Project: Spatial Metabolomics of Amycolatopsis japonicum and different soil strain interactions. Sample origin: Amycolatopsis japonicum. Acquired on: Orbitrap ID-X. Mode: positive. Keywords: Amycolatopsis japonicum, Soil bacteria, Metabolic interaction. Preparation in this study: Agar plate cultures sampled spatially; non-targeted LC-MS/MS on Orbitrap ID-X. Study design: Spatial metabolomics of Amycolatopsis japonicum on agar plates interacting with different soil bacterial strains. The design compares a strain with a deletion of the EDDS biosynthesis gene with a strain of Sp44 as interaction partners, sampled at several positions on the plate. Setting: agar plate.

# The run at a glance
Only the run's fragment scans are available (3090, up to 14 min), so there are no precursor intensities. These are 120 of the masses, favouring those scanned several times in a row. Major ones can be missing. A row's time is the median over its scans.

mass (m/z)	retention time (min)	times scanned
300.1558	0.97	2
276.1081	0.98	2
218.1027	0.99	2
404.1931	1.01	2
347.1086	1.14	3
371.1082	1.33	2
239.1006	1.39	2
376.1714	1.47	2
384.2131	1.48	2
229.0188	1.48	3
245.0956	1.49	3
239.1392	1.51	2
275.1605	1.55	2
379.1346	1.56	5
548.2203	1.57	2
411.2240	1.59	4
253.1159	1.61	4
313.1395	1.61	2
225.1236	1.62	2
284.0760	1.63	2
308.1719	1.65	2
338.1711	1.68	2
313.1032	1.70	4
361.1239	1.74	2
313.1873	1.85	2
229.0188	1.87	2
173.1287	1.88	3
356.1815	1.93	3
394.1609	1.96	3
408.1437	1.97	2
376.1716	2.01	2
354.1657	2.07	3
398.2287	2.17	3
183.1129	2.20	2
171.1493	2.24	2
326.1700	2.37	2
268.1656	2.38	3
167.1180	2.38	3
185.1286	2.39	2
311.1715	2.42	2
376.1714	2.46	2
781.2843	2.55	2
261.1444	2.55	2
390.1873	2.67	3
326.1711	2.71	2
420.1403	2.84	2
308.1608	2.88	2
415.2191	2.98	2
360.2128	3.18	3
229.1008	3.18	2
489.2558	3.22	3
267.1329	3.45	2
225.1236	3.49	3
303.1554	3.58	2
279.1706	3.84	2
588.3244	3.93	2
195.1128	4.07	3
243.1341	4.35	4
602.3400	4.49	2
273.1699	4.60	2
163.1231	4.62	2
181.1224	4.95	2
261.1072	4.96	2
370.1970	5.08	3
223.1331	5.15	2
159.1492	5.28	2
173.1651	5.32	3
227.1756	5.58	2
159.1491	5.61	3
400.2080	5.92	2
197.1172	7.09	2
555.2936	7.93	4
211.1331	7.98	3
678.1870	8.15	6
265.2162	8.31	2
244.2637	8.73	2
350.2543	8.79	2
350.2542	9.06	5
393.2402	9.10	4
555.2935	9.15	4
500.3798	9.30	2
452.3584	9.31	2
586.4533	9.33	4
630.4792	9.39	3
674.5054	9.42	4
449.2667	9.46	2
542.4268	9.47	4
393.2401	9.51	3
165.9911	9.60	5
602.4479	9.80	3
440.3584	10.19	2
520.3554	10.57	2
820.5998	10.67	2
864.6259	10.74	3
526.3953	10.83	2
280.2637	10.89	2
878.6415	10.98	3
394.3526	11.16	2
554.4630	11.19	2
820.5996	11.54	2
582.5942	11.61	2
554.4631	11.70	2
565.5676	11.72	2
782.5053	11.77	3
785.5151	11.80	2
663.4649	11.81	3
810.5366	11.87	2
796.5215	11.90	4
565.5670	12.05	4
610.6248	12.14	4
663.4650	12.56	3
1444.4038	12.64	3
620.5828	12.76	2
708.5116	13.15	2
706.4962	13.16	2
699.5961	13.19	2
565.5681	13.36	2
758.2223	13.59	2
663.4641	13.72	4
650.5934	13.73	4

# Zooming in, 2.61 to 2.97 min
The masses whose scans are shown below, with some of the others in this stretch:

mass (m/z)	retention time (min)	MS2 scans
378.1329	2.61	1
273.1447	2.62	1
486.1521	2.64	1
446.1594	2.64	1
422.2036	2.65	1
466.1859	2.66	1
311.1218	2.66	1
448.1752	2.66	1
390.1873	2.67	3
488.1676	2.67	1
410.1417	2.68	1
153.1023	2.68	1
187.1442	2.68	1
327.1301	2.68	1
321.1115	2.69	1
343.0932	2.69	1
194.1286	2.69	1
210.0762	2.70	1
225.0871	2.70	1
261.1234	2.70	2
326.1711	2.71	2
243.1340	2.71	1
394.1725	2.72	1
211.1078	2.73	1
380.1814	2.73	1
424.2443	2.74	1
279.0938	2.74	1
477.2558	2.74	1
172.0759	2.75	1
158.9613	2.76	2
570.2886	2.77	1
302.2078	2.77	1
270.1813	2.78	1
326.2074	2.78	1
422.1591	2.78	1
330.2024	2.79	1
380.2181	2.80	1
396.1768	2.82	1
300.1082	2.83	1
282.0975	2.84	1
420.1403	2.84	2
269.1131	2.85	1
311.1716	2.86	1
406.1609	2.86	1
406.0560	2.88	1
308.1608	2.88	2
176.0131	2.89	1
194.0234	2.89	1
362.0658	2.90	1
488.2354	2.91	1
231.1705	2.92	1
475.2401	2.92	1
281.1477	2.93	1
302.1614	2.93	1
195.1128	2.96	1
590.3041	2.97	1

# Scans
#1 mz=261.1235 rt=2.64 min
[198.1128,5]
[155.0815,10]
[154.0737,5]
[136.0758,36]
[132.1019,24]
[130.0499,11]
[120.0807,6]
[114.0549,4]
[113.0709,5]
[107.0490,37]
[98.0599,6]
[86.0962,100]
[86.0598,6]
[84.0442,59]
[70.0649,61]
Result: Likely cyclo(tyrosyl-prolyl), O=C1NC(Cc2ccc(O)cc2)C(=O)N2CCCC12 or a close isomer (C14H16N2O3, [M+H]+). Likely class: Carboxylic acids and derivatives.

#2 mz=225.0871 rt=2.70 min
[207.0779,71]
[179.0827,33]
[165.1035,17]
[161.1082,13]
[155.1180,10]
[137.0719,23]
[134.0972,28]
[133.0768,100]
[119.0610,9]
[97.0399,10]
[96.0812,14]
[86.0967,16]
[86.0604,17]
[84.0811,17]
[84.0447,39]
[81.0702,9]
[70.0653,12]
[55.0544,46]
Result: C10H13N2O4+; most likely C10H12N2O4 as [M+H]+. No structure assigned. This scan alone may not settle the call.
Chance of each structure for C10H12N2O4 [M+H]+: 3-[5-(2-carboxyethyl)pyrazin-2-yl]propanoic acid, O=C(O)CCc1cnc(CCC(=O)O)cn1 25%; something else 75%

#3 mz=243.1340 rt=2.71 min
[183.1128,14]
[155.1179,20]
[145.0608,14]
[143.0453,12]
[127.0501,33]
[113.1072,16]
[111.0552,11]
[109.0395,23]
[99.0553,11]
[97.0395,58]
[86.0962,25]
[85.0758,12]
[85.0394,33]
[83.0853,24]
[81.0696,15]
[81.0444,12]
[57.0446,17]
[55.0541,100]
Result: Neutral losses: C2H4O2 to 183.1128. C11H19N2O4+; most likely C11H18N2O4 as [M+H]+. No structure assigned.

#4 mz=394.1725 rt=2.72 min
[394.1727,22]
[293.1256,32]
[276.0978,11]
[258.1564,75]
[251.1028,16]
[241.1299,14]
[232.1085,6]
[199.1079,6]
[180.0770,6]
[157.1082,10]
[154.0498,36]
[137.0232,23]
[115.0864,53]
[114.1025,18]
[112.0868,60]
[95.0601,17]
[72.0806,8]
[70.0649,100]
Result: C17H24N5O6+; most likely C17H23N5O6 as [M+H]+. No structure assigned. Likely class: Carboxylic acids and derivatives.

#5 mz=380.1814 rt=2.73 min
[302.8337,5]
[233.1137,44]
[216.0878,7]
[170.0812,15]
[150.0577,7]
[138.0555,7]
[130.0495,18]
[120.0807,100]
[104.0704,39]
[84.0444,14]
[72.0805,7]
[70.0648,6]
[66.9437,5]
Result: C18H26N3O6+; most likely C18H25N3O6 as [M+H]+. No structure assigned. Likely class: Carboxylic acids and derivatives.
Chance of each structure for C18H25N3O6 [M+H]+: NC(Cc1ccccc1)C(=O)NC(CCC(=O)NCCCC(=O)O)C(=O)O (in silico) 11%; something else 89%

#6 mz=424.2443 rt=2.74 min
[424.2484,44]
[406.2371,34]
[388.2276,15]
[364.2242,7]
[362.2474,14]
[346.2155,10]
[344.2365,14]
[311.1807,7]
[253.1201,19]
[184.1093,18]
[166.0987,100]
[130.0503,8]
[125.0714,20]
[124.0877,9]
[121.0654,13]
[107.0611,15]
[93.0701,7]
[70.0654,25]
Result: Best ion formula, uncertain: C21H34N3O6+.

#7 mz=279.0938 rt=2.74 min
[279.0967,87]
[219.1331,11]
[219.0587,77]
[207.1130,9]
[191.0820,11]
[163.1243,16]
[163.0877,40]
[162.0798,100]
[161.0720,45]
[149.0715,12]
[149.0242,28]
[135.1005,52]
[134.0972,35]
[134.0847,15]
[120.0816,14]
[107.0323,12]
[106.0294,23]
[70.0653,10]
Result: Fragments with one fitting formula: 70.0653 C4H8N+.

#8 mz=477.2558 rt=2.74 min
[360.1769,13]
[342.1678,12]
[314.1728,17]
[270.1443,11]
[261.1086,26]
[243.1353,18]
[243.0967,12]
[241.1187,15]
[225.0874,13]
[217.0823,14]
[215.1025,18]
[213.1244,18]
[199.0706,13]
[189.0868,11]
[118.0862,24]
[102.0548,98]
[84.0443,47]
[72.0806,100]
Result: C20H37N4O9+; most likely C20H36N4O9 as [M+H]+. No structure assigned.

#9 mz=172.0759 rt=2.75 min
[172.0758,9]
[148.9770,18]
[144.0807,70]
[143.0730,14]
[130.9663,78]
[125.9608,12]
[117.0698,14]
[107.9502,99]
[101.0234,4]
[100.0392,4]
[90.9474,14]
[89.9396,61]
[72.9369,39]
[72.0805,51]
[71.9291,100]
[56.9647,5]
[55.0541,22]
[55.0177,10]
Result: Neutral losses: CO to 144.0807. Composition C11H10NO+; not identified further. This scan alone may not settle the call. Some main peaks are unassigned, so the spectrum may be mixed.

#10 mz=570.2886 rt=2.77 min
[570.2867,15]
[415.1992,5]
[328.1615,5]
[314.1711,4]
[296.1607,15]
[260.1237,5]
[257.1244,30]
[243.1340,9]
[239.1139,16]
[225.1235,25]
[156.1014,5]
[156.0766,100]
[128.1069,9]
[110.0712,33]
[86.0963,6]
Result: C24H40N7O9+; most likely C24H39N7O9 as [M+H]+. No structure assigned. Likely class: Polypeptides.

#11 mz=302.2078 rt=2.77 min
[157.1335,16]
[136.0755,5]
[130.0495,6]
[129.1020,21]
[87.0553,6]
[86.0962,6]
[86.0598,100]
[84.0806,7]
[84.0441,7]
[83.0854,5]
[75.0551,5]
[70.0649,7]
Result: Best ion formula, uncertain: C14H28N3O4+. This spectrum alone may not be enough to confirm it.

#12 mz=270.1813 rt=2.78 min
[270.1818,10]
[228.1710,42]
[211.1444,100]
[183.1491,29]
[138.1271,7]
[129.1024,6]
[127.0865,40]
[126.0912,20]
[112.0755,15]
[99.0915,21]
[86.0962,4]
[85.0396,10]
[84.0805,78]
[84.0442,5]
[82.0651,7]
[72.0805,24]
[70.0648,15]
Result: Neutral losses: C2H2O to 228.1710. C13H24N3O3+; most likely C13H23N3O3 as [M+H]+. No structure assigned. Likely class: Carboxylic acids and derivatives.
Chance of each structure for C13H23N3O3 [M+H]+: CC(=O)NCCCC1NC(=O)C(CC(C)C)NC1=O (in silico) 5%; CC(=O)NCCCCC1NC(=O)C(C(C)C)NC1=O (in silico) 5%; something else 90%

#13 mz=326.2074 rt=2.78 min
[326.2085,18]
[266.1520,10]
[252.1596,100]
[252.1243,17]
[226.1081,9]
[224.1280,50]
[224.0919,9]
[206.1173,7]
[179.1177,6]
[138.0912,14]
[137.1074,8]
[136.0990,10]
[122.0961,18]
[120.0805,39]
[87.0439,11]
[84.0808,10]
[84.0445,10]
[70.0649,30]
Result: Fragments with one fitting formula: 138.0912 C8H12NO+, 122.0961 C8H12N+, 120.0805 C8H10N+, 87.0439 C4H7O2+, 70.0649 C4H8N+. Ranked ion formulas (unconfirmed): C16H28N3O4+, score 0.65. Top candidate: [M+H]+ of C16H27N3O4.

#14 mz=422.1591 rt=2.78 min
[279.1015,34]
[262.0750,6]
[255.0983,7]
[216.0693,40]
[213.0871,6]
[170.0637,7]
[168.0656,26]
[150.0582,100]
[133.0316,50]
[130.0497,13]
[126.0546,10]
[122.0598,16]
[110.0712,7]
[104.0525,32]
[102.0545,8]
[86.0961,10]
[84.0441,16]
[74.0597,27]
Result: C16H28N3O8S+; most likely C16H27N3O8S as [M+H]+. No structure assigned.

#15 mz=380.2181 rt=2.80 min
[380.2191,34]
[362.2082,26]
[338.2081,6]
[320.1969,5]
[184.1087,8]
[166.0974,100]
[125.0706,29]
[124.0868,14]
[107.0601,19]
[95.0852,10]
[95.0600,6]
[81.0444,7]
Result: C19H30N3O5+; most likely C19H29N3O5 as [M+H]+. No structure assigned.

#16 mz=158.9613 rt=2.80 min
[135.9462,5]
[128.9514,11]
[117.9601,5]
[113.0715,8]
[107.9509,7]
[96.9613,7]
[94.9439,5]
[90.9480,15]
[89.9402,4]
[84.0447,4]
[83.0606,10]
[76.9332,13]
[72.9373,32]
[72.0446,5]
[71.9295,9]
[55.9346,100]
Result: Reads as salt cluster ion.

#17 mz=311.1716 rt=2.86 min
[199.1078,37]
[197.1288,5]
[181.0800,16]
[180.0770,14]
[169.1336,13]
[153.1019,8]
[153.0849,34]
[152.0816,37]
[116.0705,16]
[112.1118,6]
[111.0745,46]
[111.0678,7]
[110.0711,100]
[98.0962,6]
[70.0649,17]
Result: C14H23N4O4+; most likely C14H22N4O4 as [M+H]+. No structure assigned. Likely class: Carboxylic acids and derivatives.

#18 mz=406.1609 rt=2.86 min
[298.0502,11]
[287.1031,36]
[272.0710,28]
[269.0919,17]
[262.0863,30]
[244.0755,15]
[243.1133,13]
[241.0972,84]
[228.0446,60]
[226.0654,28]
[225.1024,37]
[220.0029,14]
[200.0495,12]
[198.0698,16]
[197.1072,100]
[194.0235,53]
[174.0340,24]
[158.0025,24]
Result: Best ion formula, uncertain: C19H24N3O7+. Another ion of the same compound would help confirm this.

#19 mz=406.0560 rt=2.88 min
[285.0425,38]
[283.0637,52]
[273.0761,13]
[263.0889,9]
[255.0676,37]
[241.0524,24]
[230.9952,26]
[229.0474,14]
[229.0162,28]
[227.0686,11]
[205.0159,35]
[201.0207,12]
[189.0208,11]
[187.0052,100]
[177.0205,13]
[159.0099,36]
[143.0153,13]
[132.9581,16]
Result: Best ion formula, uncertain: C19H14F2NO5S+.

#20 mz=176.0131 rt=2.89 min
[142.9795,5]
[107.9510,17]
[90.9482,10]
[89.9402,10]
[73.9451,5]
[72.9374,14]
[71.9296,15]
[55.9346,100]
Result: Reads as inorganic or metal-containing ion.

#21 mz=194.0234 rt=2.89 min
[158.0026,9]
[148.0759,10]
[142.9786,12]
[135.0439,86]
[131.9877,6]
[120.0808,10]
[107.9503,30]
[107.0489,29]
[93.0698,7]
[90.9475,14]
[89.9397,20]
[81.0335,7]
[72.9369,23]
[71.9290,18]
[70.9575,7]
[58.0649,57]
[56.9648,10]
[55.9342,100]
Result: Probably not a sample metabolite as such: iron adduct ion, FeC5H14O4+.

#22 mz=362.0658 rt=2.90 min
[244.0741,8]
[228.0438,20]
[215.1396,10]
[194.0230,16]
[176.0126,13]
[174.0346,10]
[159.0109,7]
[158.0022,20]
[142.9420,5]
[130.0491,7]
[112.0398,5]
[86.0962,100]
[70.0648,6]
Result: Probably not a sample metabolite as such: iron adduct ion, FeC13H22O8+. This scan alone may not settle the call.

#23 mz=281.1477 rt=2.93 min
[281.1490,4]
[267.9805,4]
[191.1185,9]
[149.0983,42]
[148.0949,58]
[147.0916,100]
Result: Composition C12H22N2NaO4+; not identified further. This scan alone may not settle the call. Some main peaks are unassigned, so the spectrum may be mixed.

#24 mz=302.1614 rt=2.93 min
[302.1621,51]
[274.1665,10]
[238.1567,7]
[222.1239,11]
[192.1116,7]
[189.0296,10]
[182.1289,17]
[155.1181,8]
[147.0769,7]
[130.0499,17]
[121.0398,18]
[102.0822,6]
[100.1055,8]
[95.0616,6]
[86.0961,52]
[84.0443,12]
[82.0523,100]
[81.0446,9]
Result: Fragments with one fitting formula: 155.1181 C8H15N2O+, 130.0499 C5H8NO3+, 86.0961 C5H12N+, 84.0443 C4H6NO+, 81.0446 C4H5N2+. Ranked ion formulas (unconfirmed): C15H20N5O2+, score 0.18.

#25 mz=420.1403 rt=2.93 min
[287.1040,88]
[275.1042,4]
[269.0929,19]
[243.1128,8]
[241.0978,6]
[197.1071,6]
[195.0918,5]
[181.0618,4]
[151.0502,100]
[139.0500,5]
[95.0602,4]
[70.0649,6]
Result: Fragments with one fitting formula: 139.0500 C6H7N2O2+, 70.0649 C4H8N+.

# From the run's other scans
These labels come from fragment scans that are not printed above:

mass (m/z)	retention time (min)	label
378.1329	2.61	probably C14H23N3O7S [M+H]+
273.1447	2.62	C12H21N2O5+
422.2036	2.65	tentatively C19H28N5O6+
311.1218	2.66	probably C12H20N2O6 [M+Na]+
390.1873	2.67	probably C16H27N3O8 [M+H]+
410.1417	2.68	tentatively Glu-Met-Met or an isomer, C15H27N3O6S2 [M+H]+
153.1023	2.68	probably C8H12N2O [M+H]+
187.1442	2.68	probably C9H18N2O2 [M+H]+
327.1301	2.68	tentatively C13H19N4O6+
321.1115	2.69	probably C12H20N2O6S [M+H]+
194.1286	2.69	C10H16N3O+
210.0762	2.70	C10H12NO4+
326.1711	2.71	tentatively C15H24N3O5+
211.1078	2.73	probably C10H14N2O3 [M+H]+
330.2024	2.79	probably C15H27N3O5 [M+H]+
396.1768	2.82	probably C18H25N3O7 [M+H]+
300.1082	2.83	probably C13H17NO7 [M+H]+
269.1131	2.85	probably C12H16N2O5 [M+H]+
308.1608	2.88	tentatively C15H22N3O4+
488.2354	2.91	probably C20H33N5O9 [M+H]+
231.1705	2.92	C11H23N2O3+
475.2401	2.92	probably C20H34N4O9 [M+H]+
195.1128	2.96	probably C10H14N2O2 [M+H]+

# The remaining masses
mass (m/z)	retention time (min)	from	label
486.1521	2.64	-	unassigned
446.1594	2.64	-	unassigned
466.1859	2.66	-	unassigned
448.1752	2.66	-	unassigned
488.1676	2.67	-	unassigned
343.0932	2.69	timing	probably [M+Na]+ of the molecule that gives 321.1115 (C12H20N2O6S)
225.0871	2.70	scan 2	probably C10H12N2O4 [M+H]+
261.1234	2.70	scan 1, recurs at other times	likely cyclo(tyrosyl-prolyl) or an isomer, C14H16N2O3 [M+H]+ (perhaps background, or a peak's tail)
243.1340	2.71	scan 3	probably C11H18N2O4 [M+H]+
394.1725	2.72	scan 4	probably C17H23N5O6 [M+H]+
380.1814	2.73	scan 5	probably C18H25N3O6 [M+H]+
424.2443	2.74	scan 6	tentatively C21H34N3O6+
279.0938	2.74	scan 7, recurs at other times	unassigned (perhaps background, or a peak's tail)
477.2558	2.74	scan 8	probably C20H36N4O9 [M+H]+
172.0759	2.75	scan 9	probably C11H10NO+ (the spectrum may be mixed)
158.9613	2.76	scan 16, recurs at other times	probably a salt cluster ion (perhaps background, or a peak's tail)
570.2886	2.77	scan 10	probably C24H39N7O9 [M+H]+
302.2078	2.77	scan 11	tentatively C14H28N3O4+
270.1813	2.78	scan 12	probably C13H23N3O3 [M+H]+
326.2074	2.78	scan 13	unassigned
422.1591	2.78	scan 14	probably C16H27N3O8S [M+H]+
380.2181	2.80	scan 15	probably C19H29N3O5 [M+H]+
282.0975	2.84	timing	probably [M+H-H2O]+ of the molecule that gives 300.1082 (C13H17NO7)
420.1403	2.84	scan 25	unassigned
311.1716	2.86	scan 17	probably C14H22N4O4 [M+H]+
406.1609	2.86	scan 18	tentatively C19H24N3O7+
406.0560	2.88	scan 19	tentatively C19H14F2NO5S+
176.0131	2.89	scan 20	probably an inorganic or metal-containing ion
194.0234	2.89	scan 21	probably an iron adduct ion
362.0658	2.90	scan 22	probably an iron adduct ion
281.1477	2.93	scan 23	probably C12H22N2NaO4+ (the spectrum may be mixed)
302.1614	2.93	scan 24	unassigned
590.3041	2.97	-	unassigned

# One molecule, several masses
- At 2.69 min, 2 masses probably come from one molecule, C12H20N2O6S: 321.1115 [M+H]+ and 343.0932 [M+Na]+.
- At 2.83 min, 2 masses probably come from one molecule, C13H17NO7: 300.1082 [M+H]+ and 282.0975 [M+H-H2O]+.